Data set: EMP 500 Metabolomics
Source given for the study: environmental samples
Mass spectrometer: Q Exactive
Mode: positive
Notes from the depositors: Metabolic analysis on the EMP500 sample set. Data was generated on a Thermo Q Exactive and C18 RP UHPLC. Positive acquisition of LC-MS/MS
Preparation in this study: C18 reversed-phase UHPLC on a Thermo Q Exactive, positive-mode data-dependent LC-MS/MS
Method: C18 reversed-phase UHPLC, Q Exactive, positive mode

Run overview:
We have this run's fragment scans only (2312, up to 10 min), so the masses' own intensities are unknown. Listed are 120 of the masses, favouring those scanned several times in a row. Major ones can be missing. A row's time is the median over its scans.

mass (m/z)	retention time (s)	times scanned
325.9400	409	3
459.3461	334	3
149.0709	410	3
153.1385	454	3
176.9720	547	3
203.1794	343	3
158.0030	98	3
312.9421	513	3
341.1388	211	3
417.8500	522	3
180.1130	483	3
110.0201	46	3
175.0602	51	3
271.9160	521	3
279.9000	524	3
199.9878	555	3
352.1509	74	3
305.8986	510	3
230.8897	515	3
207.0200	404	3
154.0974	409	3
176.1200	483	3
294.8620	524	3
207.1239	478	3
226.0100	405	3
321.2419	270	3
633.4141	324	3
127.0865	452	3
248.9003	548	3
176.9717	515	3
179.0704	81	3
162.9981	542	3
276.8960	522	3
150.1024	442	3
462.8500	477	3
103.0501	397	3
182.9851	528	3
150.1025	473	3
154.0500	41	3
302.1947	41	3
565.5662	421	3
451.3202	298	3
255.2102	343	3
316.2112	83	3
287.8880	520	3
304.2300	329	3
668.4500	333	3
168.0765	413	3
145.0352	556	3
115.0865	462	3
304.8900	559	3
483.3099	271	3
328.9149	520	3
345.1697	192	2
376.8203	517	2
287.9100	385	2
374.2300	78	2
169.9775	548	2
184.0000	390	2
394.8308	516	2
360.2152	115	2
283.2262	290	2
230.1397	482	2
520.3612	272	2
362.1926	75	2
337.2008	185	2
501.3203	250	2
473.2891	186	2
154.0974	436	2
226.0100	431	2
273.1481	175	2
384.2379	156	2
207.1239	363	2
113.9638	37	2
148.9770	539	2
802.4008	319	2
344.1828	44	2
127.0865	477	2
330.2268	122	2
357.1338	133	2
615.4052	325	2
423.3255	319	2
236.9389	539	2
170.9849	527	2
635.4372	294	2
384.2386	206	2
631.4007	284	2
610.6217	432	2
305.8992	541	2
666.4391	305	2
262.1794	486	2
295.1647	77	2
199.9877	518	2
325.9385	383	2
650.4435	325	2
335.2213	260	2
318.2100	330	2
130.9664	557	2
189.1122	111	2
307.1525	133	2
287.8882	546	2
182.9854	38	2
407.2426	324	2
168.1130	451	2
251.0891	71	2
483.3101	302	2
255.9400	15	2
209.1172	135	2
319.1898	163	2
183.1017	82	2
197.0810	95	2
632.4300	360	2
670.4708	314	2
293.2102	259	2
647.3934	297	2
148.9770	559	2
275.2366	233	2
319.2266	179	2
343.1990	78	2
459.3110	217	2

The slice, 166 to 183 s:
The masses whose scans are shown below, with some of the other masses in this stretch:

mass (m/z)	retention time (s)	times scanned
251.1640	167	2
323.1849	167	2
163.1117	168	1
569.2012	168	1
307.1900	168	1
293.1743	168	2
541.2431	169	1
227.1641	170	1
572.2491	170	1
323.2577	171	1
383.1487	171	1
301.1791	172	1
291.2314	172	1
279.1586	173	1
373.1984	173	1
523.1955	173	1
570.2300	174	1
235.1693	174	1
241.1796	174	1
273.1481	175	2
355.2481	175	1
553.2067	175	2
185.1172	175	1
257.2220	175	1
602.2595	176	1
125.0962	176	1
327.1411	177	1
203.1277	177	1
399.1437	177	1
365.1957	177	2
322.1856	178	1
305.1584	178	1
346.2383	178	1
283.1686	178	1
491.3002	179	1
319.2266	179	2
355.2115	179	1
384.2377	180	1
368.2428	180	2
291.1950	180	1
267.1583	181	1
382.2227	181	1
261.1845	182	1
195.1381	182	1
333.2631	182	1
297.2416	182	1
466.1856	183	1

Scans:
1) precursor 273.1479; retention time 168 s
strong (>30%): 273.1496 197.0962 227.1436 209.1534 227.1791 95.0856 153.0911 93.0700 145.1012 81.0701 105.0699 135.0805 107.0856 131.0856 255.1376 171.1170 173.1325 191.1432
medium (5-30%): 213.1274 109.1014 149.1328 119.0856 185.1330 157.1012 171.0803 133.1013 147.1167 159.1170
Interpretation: Ion formula C17H21O3+; adduct and structure open. (p = 1.00).
Peaks:
- 273.1496 = C17H21O3+ (precursor)
- 255.1376 = C17H19O2+ loss of H2O
- 227.1436 = C16H19O+ loss of CH2O2
- 213.1274 = C15H17O+ loss of C2H4O2
- 197.0962 = C14H13O+ loss of C3H8O2
- 191.1432 = C13H19O+ loss of C4H2O2
- 185.1330 = C14H17+ loss of C3H4O3
- 173.1325 = C13H17+
- 171.1170 = C13H15+
- 171.0803 = C12H11O+
- 157.1012 = C12H13+
- 153.0911 = C9H13O2+
- 149.1328 = C11H17+
- 135.0805 = C9H11O+
- 119.0856 = C9H11+
- 109.1014 = C8H13+
- 107.0856 = C8H11+
- 105.0699 = C8H9+
- 95.0856 = C7H11+
- 93.0700 = C7H9+
- 81.0701 = C6H9+

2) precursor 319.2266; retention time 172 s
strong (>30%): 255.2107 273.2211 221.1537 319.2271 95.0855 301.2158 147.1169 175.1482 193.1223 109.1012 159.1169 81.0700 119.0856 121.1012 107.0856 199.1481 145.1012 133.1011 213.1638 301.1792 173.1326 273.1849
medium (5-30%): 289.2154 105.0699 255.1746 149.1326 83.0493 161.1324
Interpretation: Ion formula C20H31O3+; adduct and structure open. (p = 1.00).
Peaks:
- 319.2271 = C20H31O3+ (precursor)
- 301.2158 = C20H29O2+ loss of H2O
- 289.2154 = C19H29O2+ loss of CH2O
- 273.2211 = C19H29O+ loss of CH2O2
- 273.1849 = C18H25O2+ loss of C2H6O
- 255.2107 = C19H27+ loss of CH2O2 + H2O
- 255.1746 = C18H23O+
- 221.1537 = C14H21O2+ loss of C6H10O
- 213.1638 = C16H21+
- 199.1481 = C15H19+
- 193.1223 = C12H17O2+
- 175.1482 = C13H19+
- 173.1326 = C13H17+
- 161.1324 = C12H17+
- 149.1326 = C11H17+
- 119.0856 = C9H11+
- 109.1012 = C8H13+
- 107.0856 = C8H11+
- 105.0699 = C8H9+
- 95.0855 = C7H11+
- 83.0493 = C5H7O+
- 81.0700 = C6H9+

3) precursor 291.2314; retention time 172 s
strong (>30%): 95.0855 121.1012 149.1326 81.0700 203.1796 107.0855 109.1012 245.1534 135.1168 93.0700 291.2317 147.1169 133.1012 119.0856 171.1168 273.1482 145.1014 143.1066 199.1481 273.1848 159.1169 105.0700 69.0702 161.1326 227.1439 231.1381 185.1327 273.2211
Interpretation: Neutral losses: H2O to 273.2211. Tentative formulas, best first: C19H31O2+, score 0.88. Under C19H31O2+: assigned product ions: 273.2211 C19H29O+, 203.1796 C15H23+, 161.1326 C12H17+, 149.1326 C11H17+, 143.1066 C8H15O2+, 135.1168 C10H15+, 119.0856 C9H11+, 109.1012 C8H13+, 107.0855 C8H11+, 105.0700 C8H9+, 95.0855 C7H11+, 93.0700 C7H9+, 81.0700 C6H9+, 69.0702 C5H9+. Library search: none.

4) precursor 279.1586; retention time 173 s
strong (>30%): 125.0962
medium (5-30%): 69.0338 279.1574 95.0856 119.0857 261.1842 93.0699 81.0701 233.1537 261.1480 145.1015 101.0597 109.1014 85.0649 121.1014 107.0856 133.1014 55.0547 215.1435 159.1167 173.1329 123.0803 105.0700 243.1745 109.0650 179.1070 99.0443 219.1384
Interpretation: C16H23O4+; most likely C16H22O4 as [M+H]+. No structure assigned. (p = 0.89).
Peaks:
- 279.1574 = C16H23O4+ (precursor)
- 261.1480 = C16H21O3+ loss of H2O
- 233.1537 = C15H21O2+ loss of CH2O2
- 219.1384 = C14H19O2+ loss of C2H4O2
- 215.1435 = C15H19O+ loss of CH2O2 + H2O
- 179.1070 = C11H15O2+
- 173.1329 = C13H17+
- 125.0962 = C8H13O+
- 123.0803 = C8H11O+
- 119.0857 = C9H11+
- 109.1014 = C8H13+
- 109.0650 = C7H9O+
- 107.0856 = C8H11+
- 105.0700 = C8H9+
- 101.0597 = C5H9O2+
- 99.0443 = C5H7O2+
- 95.0856 = C7H11+
- 93.0699 = C7H9+
- 85.0649 = C5H9O+
- 81.0701 = C6H9+
- 69.0338 = C4H5O+
- 55.0547 = C4H7+

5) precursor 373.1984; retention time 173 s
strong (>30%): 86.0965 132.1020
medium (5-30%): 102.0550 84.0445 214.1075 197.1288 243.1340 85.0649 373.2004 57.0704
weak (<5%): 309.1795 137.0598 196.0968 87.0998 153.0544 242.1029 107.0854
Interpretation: Low-mass fragments fit 132.1020 C6H14NO2+, 102.0550 C4H8NO2+, 86.0965 C5H12N+, 85.0649 C5H9O+, 84.0445 C4H6NO+, 57.0704 C4H9+. Possible markers: 86.0965 (leucine or isoleucine immonium), 84.0445 (glutamate or glutamine fragment). Tentative formulas, best first: C17H29N2O7+, score 0.15. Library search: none.

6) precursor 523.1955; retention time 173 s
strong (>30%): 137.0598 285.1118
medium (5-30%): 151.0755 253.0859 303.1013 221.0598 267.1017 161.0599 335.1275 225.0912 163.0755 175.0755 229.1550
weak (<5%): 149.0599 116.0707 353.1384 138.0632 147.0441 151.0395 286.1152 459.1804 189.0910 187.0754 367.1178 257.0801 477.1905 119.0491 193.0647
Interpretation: C29H31O9+; most likely C29H30O9 as [M+H]+. No structure assigned. (p = 0.94).
Peaks:
- 353.1384 = C21H21O5+
- 335.1275 = C21H19O4+
- 303.1013 = C20H15O3+
- 285.1118 = C17H17O4+
- 267.1017 = C17H15O3+
- 253.0859 = C16H13O3+
- 225.0912 = C15H13O2+
- 221.0598 = C15H9O2+
- 175.0755 = C11H11O2+
- 163.0755 = C10H11O2+
- 161.0599 = C10H9O2+
- 151.0755 = C9H11O2+
- 149.0599 = C9H9O2+
- 137.0598 = C8H9O2+

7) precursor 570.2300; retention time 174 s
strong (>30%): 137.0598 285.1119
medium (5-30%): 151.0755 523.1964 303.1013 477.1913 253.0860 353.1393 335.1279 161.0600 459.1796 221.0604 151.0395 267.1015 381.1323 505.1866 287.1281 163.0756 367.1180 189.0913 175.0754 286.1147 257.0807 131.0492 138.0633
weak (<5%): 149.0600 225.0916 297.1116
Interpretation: C30H36NO10+; most likely C30H32O10 as [M+NH4]+. No structure assigned. (p = 0.99).
Peaks:
- 523.1964 = C29H31O9+ loss of CH5NO
- 505.1866 = C29H29O8+
- 477.1913 = C28H29O7+ loss of C2H7NO3
- 459.1796 = C28H27O6+
- 381.1323 = C22H21O6+
- 367.1180 = C21H19O6+
- 353.1393 = C21H21O5+
- 335.1279 = C21H19O4+
- 303.1013 = C20H15O3+
- 287.1281 = C17H19O4+
- 285.1119 = C17H17O4+
- 267.1015 = C17H15O3+
- 257.0807 = C15H13O4+
- 253.0860 = C16H13O3+
- 225.0916 = C15H13O2+
- 221.0604 = C15H9O2+
- 189.0913 = C12H13O2+
- 175.0754 = C11H11O2+
- 163.0756 = C10H11O2+
- 161.0600 = C10H9O2+
- 151.0755 = C9H11O2+
- 151.0395 = C8H7O3+
- 149.0600 = C9H9O2+
- 137.0598 = C8H9O2+
- 131.0492 = C9H7O+

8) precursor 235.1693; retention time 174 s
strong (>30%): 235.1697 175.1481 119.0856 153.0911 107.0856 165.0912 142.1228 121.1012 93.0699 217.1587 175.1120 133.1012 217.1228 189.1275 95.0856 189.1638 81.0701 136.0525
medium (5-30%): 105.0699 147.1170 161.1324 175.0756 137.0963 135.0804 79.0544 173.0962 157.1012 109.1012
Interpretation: Ion formula C15H23O2+; adduct and structure open. (p = 1.00).
Peaks:
- 235.1697 = C15H23O2+ (precursor)
- 217.1587 = C15H21O+ loss of H2O
- 189.1638 = C14H21+ loss of CH2O2
- 189.1275 = C13H17O+ loss of C2H6O
- 175.1481 = C13H19+ loss of C2H4O2
- 175.1120 = C12H15O+ loss of C3H8O
- 173.0962 = C12H13O+
- 165.0912 = C10H13O2+ loss of C5H10
- 161.1324 = C12H17+ loss of C3H6O2
- 157.1012 = C12H13+
- 153.0911 = C9H13O2+ loss of C6H10
- 137.0963 = C9H13O+ loss of C6H10O
- 136.0525 = C8H8O2+•
- 135.0804 = C9H11O+
- 119.0856 = C9H11+
- 109.1012 = C8H13+
- 107.0856 = C8H11+
- 105.0699 = C8H9+
- 95.0856 = C7H11+
- 93.0699 = C7H9+
- 81.0701 = C6H9+
- 79.0544 = C6H7+

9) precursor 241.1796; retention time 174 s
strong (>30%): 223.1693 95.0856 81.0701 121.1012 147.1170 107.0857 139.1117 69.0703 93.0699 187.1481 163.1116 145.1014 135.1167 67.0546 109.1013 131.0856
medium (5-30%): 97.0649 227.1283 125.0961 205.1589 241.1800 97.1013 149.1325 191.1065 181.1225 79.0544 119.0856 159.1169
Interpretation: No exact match. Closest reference: FA 18:2;O3 ([M+H-H2O]+ 311.2217), shifted by -70.0419 (-C4H6O). Ion formula C14H25O3+. The link is tentative.
Peaks:
- 241.1800 = C14H25O3+ (precursor)
- 223.1693 = C14H23O2+ loss of H2O
- 205.1589 = C14H21O+ loss of 2 H2O
- 187.1481 = C14H19+ loss of 3 H2O
- 163.1116 = C11H15O+
- 149.1325 = C11H17+ loss of C3H8O3
- 135.1167 = C10H15+
- 125.0961 = C8H13O+
- 119.0856 = C9H11+
- 109.1013 = C8H13+
- 107.0857 = C8H11+
- 97.1013 = C7H13+
- 97.0649 = C6H9O+
- 95.0856 = C7H11+
- 93.0699 = C7H9+
- 81.0701 = C6H9+
- 79.0544 = C6H7+
- 69.0703 = C5H9+
- 67.0546 = C5H7+

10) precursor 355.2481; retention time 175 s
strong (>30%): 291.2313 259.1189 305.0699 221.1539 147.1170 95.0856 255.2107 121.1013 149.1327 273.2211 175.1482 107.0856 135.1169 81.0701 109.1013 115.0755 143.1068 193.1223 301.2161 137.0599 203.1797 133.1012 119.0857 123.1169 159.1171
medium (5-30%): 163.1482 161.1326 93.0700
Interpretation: C20H35O5+; most likely C20H34O5 as [M+H]+. No structure assigned. (p = 0.91).
Peaks:
- 301.2161 = C20H29O2+ loss of 3 H2O
- 291.2313 = C19H31O2+ loss of CH2O2 + H2O
- 273.2211 = C19H29O+
- 255.2107 = C19H27+
- 221.1539 = C14H21O2+
- 203.1797 = C15H23+
- 193.1223 = C12H17O2+
- 175.1482 = C13H19+
- 163.1482 = C12H19+
- 161.1326 = C12H17+
- 149.1327 = C11H17+
- 143.1068 = C8H15O2+
- 137.0599 = C8H9O2+
- 135.1169 = C10H15+
- 123.1169 = C9H15+
- 119.0857 = C9H11+
- 115.0755 = C6H11O2+
- 109.1013 = C8H13+
- 107.0856 = C8H11+
- 95.0856 = C7H11+
- 93.0700 = C7H9+
- 81.0701 = C6H9+

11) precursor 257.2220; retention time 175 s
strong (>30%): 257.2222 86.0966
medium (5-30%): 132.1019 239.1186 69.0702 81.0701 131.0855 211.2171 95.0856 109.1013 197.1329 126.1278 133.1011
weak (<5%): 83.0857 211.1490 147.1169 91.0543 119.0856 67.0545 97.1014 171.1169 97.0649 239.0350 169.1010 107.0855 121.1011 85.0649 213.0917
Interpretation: C14H29N2O2+; most likely C14H28N2O2 as [M+H]+. No structure assigned. (p = 0.89). Class: Carboxylic acids and derivatives.
Peaks:
- 257.2222 = C14H29N2O2+ (precursor)
- 211.2171 = C13H27N2+ loss of CH2O2
- 132.1019 = C6H14NO2+
- 126.1278 = C8H16N+
- 119.0856 = C9H11+
- 109.1013 = C8H13+
- 107.0855 = C8H11+
- 97.1014 = C7H13+
- 97.0649 = C6H9O+
- 95.0856 = C7H11+
- 91.0543 = C7H7+
- 86.0966 = C5H12N+
- 85.0649 = C5H9O+
- 83.0857 = C6H11+
- 81.0701 = C6H9+
- 69.0702 = C5H9+
- 67.0545 = C5H7+

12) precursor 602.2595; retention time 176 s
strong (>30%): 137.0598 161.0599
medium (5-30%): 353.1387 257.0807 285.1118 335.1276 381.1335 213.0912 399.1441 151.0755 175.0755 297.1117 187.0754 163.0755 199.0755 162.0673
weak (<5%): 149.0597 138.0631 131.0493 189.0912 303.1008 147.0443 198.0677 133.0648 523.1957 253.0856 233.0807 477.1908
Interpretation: Tentative composition C31H40NO11+. (p = 0.59).
Chance of each structure for C31H36O11 [M+NH4]+:
- buddlenol B, COc1cc(C(O)C(CO)Oc2c(OC)cc(C3Oc4c(OC)cc(C=CCO)cc4C3CO)cc2OC)ccc1O, p=0.20
- Hedyotol C, COc1cc(C(O)C(CO)Oc2c(OC)cc(C3OCC4C(c5ccc(O)c(OC)c5)OCC34)cc2OC)ccc1O, p=0.04
- something else, p=0.76
Peaks:
- 399.1441 = C22H23O7+
- 381.1335 = C22H21O6+
- 353.1387 = C21H21O5+
- 335.1276 = C21H19O4+
- 297.1117 = C18H17O4+
- 285.1118 = C17H17O4+
- 257.0807 = C15H13O4+
- 213.0912 = C14H13O2+
- 199.0755 = C13H11O2+
- 187.0754 = C12H11O2+
- 175.0755 = C11H11O2+
- 163.0755 = C10H11O2+
- 161.0599 = C10H9O2+
- 151.0755 = C9H11O2+
- 149.0597 = C9H9O2+
- 137.0598 = C8H9O2+

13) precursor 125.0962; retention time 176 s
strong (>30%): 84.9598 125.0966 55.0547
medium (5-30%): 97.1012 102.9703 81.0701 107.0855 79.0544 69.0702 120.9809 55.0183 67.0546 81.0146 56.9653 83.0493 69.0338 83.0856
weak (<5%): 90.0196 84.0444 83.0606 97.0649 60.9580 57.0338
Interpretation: Tentative composition C8H13O+. Possibly formed in the source. (p = 0.89).
Peaks:
- 125.0966 = C8H13O+ (precursor)
- 107.0855 = C8H11+ loss of H2O
- 97.1012 = C7H13+ loss of CO
- 83.0856 = C6H11+ loss of C2H2O
- 83.0493 = C5H7O+ loss of C3H6
- 81.0701 = C6H9+ loss of C2H4O
- 79.0544 = C6H7+ loss of C2H6O
- 69.0702 = C5H9+ loss of C3H4O
- 69.0338 = C4H5O+ loss of C4H8
- 67.0546 = C5H7+ loss of C3H6O
- 55.0547 = C4H7+ loss of C4H6O
- 55.0183 = C3H3O+ loss of C5H10

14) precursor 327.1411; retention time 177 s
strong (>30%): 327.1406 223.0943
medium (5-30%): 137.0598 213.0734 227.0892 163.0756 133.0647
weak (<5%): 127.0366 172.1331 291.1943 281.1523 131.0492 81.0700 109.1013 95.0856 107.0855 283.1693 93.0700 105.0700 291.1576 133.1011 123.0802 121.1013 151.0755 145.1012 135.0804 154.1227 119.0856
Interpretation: C14H24NaO7+; most likely C14H24O7 as [M+Na]+. No structure assigned. A better scan would help confirm this. (p = 0.90).
Chance of each structure for C14H24O7 [M+Na]+:
- CCOC(=O)CC(C)OC(=O)CC(C)OC(=O)CC(C)O, p=0.21
- 6-[4-(4-hydroxybutanoyloxy)butanoyloxy]hexanoic acid, O=C(O)CCCCCOC(=O)CCCOC(=O)CCCO, p=0.03
- something else, p=0.76
Peaks:
- 327.1406 = C14H24NaO7+ (precursor)
- 227.0892 = C9H16NaO5+
- 223.0943 = C10H16NaO4+
- 213.0734 = C8H14NaO5+
- 163.0756 = C10H11O2+
- 151.0755 = C9H11O2+
- 137.0598 = C8H9O2+
- 135.0804 = C9H11O+
- 133.0647 = C9H9O+
- 131.0492 = C9H7O+
- 127.0366 = C4H8NaO3+
- 123.0802 = C8H11O+
- 119.0856 = C9H11+
- 109.1013 = C8H13+
- 107.0855 = C8H11+
- 105.0700 = C8H9+
- 95.0856 = C7H11+
- 93.0700 = C7H9+
- 81.0700 = C6H9+

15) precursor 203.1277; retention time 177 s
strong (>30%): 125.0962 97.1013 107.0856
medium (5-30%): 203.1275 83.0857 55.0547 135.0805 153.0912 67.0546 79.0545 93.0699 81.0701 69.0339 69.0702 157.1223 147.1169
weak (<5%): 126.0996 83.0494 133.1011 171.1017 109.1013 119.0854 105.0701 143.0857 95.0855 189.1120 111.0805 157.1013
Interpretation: C10H19O4+; most likely C10H18O4 as [M+H]+. No structure assigned. (p = 0.98).
Chance of each structure for C10H18O4 [M+H]+:
- COC(=O)CCCCCCCC(=O)O, p=0.58
- Sebacic acid, O=C(O)CCCCCCCCC(=O)O, p=0.09
- something else, p=0.33
Peaks:
- 203.1275 = C10H19O4+ (precursor)
- 157.1223 = C9H17O2+ loss of CH2O2
- 153.0912 = C9H13O2+
- 135.0805 = C9H11O+
- 125.0962 = C8H13O+ loss of C2H6O3
- 107.0856 = C8H11+
- 97.1013 = C7H13+
- 93.0699 = C7H9+
- 83.0857 = C6H11+
- 81.0701 = C6H9+
- 79.0545 = C6H7+
- 69.0702 = C5H9+
- 69.0339 = C4H5O+
- 67.0546 = C5H7+
- 55.0547 = C4H7+

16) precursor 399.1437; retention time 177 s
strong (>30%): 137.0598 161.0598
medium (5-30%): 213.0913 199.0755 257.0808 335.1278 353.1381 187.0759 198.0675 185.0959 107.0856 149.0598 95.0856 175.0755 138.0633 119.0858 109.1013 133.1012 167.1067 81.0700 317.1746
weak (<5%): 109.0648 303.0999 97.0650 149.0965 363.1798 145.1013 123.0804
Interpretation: Ion formula C22H23O7+; adduct and structure open. (p = 0.99).
Peaks:
- 353.1381 = C21H21O5+ loss of CH2O2
- 335.1278 = C21H19O4+ loss of CH2O2 + H2O
- 257.0808 = C15H13O4+
- 213.0913 = C14H13O2+
- 199.0755 = C13H11O2+
- 187.0759 = C12H11O2+
- 185.0959 = C13H13O+
- 175.0755 = C11H11O2+
- 167.1067 = C10H15O2+
- 161.0598 = C10H9O2+
- 149.0965 = C10H13O+
- 149.0598 = C9H9O2+
- 137.0598 = C8H9O2+
- 123.0804 = C8H11O+
- 119.0858 = C9H11+
- 109.1013 = C8H13+
- 109.0648 = C7H9O+
- 107.0856 = C8H11+
- 97.0650 = C6H9O+
- 95.0856 = C7H11+
- 81.0700 = C6H9+

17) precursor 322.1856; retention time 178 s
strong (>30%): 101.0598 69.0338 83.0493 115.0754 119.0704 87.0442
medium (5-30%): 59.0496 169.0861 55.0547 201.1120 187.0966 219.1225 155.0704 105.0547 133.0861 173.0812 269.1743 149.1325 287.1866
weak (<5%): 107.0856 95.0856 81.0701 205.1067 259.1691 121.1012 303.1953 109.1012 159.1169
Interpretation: Appears at about the same time as scan 14, and the two masses fit one molecule, C14H24O7, as [M+Na]+ there and [M+NH4]+ here. So this ion is probably C14H28NO7+.
Chance of each structure for C14H24O7 [M+NH4]+:
- COC(=O)CC(C)OC(=O)CC(C)OC(=O)CC(C)OC, p=0.14
- CCC(CC(=O)OC(C)CC(=O)OC)OC(=O)CC(C)O (in silico), p=0.03
- something else, p=0.83
Peaks:
- 219.1225 = C10H19O5+
- 205.1067 = C9H17O5+
- 201.1120 = C10H17O4+
- 187.0966 = C9H15O4+
- 173.0812 = C8H13O4+
- 169.0861 = C9H13O3+
- 155.0704 = C8H11O3+
- 149.1325 = C11H17+
- 119.0704 = C5H11O3+
- 115.0754 = C6H11O2+
- 107.0856 = C8H11+
- 105.0547 = C4H9O3+
- 101.0598 = C5H9O2+
- 95.0856 = C7H11+
- 87.0442 = C4H7O2+
- 83.0493 = C5H7O+
- 81.0701 = C6H9+
- 69.0338 = C4H5O+
- 59.0496 = C3H7O+
- 55.0547 = C4H7+

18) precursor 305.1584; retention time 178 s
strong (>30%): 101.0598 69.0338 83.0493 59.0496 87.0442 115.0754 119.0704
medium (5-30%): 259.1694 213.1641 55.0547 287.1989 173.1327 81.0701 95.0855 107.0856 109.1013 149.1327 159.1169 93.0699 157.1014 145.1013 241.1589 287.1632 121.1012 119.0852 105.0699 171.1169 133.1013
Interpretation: Comes out with scan 14, and the two masses fit one molecule, C14H24O7, as [M+Na]+ there and [M+H]+ here. So this ion is probably C14H25O7+.
Peaks:
- 173.1327 = C13H17+
- 171.1169 = C13H15+
- 157.1014 = C12H13+
- 149.1327 = C11H17+
- 119.0852 = C9H11+
- 119.0704 = C5H11O3+
- 115.0754 = C6H11O2+
- 109.1013 = C8H13+
- 107.0856 = C8H11+
- 105.0699 = C8H9+
- 101.0598 = C5H9O2+
- 95.0855 = C7H11+
- 93.0699 = C7H9+
- 87.0442 = C4H7O2+
- 83.0493 = C5H7O+
- 81.0701 = C6H9+
- 69.0338 = C4H5O+
- 59.0496 = C3H7O+
- 55.0547 = C4H7+

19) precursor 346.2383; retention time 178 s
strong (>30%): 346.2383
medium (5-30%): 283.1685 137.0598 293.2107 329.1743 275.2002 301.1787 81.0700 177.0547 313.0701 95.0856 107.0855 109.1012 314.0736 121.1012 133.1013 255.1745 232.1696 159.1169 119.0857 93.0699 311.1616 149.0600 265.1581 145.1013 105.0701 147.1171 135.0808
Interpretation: Tentative composition C21H32NO3+. (p = 0.61).
Peaks:
- 346.2383 = C21H32NO3+ (precursor)
- 301.1787 = C19H25O3+ loss of C2H7N
- 293.2107 = C18H29O3+ loss of C3H3N
- 283.1685 = C19H23O2+
- 275.2002 = C18H27O2+ loss of C3H5NO
- 265.1581 = C19H21O+
- 255.1745 = C18H23O+ loss of C3H9NO2
- 232.1696 = C15H22NO+
- 177.0547 = C10H9O3+
- 149.0600 = C9H9O2+
- 137.0598 = C8H9O2+
- 135.0808 = C9H11O+
- 119.0857 = C9H11+
- 109.1012 = C8H13+
- 107.0855 = C8H11+
- 105.0701 = C8H9+
- 95.0856 = C7H11+
- 93.0699 = C7H9+
- 81.0700 = C6H9+

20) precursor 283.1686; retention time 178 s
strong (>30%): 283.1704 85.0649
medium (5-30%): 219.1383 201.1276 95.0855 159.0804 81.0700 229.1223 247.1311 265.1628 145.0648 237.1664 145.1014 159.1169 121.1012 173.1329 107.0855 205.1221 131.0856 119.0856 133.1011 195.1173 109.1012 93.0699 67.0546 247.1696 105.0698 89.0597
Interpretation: Ion formula C19H23O2+; adduct and structure open. (p = 0.99).
Peaks:
- 283.1704 = C19H23O2+ (precursor)
- 229.1223 = C15H17O2+ loss of C4H6
- 219.1383 = C14H19O2+ loss of C5H4
- 205.1221 = C13H17O2+ loss of C6H6
- 201.1276 = C14H17O+ loss of C5H6O
- 195.1173 = C15H15+ loss of C4H8O2
- 173.1329 = C13H17+
- 159.0804 = C11H11O+
- 145.0648 = C10H9O+
- 119.0856 = C9H11+
- 109.1012 = C8H13+
- 107.0855 = C8H11+
- 105.0698 = C8H9+
- 95.0855 = C7H11+
- 93.0699 = C7H9+
- 85.0649 = C5H9O+
- 81.0700 = C6H9+
- 67.0546 = C5H7+

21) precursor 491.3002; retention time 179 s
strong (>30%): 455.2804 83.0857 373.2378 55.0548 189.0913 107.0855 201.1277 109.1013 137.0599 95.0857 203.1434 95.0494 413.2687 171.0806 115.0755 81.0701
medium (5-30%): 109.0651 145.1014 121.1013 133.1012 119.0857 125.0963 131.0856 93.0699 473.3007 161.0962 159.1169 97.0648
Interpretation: Ion formula C28H43O7+; adduct and structure open. (p = 0.96).
Chance of each structure for C28H42O7 [M+H]+:
- Hemibrevetoxin B, C=CC=CCCC1OC2CCC3(C)OC4C(O)CC(CC(=C)C=O)OC4CC3OC2CCC1(C)O, p=0.13
- something else, p=0.87
Peaks:
- 455.2804 = C28H39O5+ loss of 2 H2O
- 413.2687 = C26H37O4+ loss of C2H6O3
- 373.2378 = C23H33O4+
- 203.1434 = C14H19O+
- 201.1277 = C14H17O+
- 189.0913 = C12H13O2+
- 171.0806 = C12H11O+
- 161.0962 = C11H13O+
- 137.0599 = C8H9O2+
- 125.0963 = C8H13O+
- 119.0857 = C9H11+
- 115.0755 = C6H11O2+
- 109.1013 = C8H13+
- 109.0651 = C7H9O+
- 107.0855 = C8H11+
- 97.0648 = C6H9O+
- 95.0857 = C7H11+
- 95.0494 = C6H7O+
- 93.0699 = C7H9+
- 83.0857 = C6H11+
- 81.0701 = C6H9+
- 55.0548 = C4H7+

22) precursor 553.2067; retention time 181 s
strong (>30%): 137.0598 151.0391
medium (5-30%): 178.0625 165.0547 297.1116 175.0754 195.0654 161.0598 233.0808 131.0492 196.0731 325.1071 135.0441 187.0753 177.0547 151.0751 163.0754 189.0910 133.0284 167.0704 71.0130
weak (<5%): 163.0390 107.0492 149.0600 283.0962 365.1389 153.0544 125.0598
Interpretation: C30H33O10+; most likely C30H32O10 as [M+H]+. No structure assigned. (p = 0.96).
Peaks:
- 325.1071 = C19H17O5+
- 297.1116 = C18H17O4+
- 283.0962 = C17H15O4+
- 233.0808 = C13H13O4+
- 195.0654 = C10H11O4+
- 189.0910 = C12H13O2+
- 187.0753 = C12H11O2+
- 178.0625 = C10H10O3+•
- 177.0547 = C10H9O3+
- 175.0754 = C11H11O2+
- 167.0704 = C9H11O3+
- 165.0547 = C9H9O3+
- 163.0754 = C10H11O2+
- 163.0390 = C9H7O3+
- 161.0598 = C10H9O2+
- 151.0751 = C9H11O2+
- 151.0391 = C8H7O3+
- 149.0600 = C9H9O2+
- 137.0598 = C8H9O2+
- 135.0441 = C8H7O2+
- 133.0284 = C8H5O2+
- 131.0492 = C9H7O+
- 107.0492 = C7H7O+
- 71.0130 = C3H3O2+

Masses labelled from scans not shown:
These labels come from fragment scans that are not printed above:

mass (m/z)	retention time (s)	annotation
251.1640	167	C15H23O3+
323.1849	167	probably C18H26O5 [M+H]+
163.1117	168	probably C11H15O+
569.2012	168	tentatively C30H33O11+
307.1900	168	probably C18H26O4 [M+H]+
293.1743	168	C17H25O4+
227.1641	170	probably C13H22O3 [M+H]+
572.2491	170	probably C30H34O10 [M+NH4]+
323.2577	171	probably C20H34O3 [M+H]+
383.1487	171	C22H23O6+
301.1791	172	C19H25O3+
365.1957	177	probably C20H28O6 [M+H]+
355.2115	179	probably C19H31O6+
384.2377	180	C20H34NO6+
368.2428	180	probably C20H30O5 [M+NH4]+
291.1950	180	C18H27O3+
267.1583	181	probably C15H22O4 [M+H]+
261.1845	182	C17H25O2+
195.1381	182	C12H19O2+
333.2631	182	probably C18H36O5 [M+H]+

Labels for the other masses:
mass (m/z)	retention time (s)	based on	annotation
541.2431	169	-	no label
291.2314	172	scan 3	no label
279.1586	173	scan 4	probably C16H22O4 [M+H]+
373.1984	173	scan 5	no label
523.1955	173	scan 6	probably C29H30O9 [M+H]+
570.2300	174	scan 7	probably C30H32O10 [M+NH4]+
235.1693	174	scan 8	C15H23O2+
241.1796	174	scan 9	C14H25O3+
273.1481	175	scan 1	C17H21O3+
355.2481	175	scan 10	probably C20H34O5 [M+H]+
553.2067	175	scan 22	probably C30H32O10 [M+H]+
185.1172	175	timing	probably [M+H-H2O]+ of the molecule that gives 203.1277 (C10H18O4)
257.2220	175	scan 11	probably C14H28N2O2 [M+H]+
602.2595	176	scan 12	tentatively C31H40NO11+
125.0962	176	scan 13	tentatively C8H13O+
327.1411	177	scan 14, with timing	probably [M+Na]+ of the molecule that gives 322.1856 (C14H24O7)
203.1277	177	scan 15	probably C10H18O4 [M+H]+
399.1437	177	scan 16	C22H23O7+
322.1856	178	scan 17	probably C14H24O7 [M+NH4]+
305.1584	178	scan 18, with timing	probably [M+H]+ of the molecule that gives 322.1856 (C14H24O7)
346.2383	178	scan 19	tentatively C21H32NO3+
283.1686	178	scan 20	C19H23O2+
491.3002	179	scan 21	C28H43O7+
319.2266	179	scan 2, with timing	probably [M+H-2H2O]+ of the molecule that gives 355.2481 (C20H34O5)
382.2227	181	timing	probably [M+NH4]+ of the molecule that gives 365.1957 (C20H28O6)
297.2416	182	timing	probably [M+H-2H2O]+ of the molecule that gives 333.2631 (C18H36O5)
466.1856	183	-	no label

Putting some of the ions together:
- At 175 s, 2 masses probably come from one molecule, C20H34O5: 355.2481 [M+H]+ and 319.2266 [M+H-2H2O]+.
- At 177 s, 2 masses probably come from one molecule, C10H18O4: 203.1277 [M+H]+ and 185.1172 [M+H-H2O]+.
- At 177 s, 2 masses probably come from one molecule, C20H28O6: 365.1957 [M+H]+ and 382.2227 [M+NH4]+.
- At 178 s, 3 masses probably come from one molecule, C14H24O7: 322.1856 [M+NH4]+, 305.1584 [M+H]+ and 327.1411 [M+Na]+.
- At 182 s, 2 masses probably come from one molecule, C18H36O5: 333.2631 [M+H]+ and 297.2416 [M+H-2H2O]+.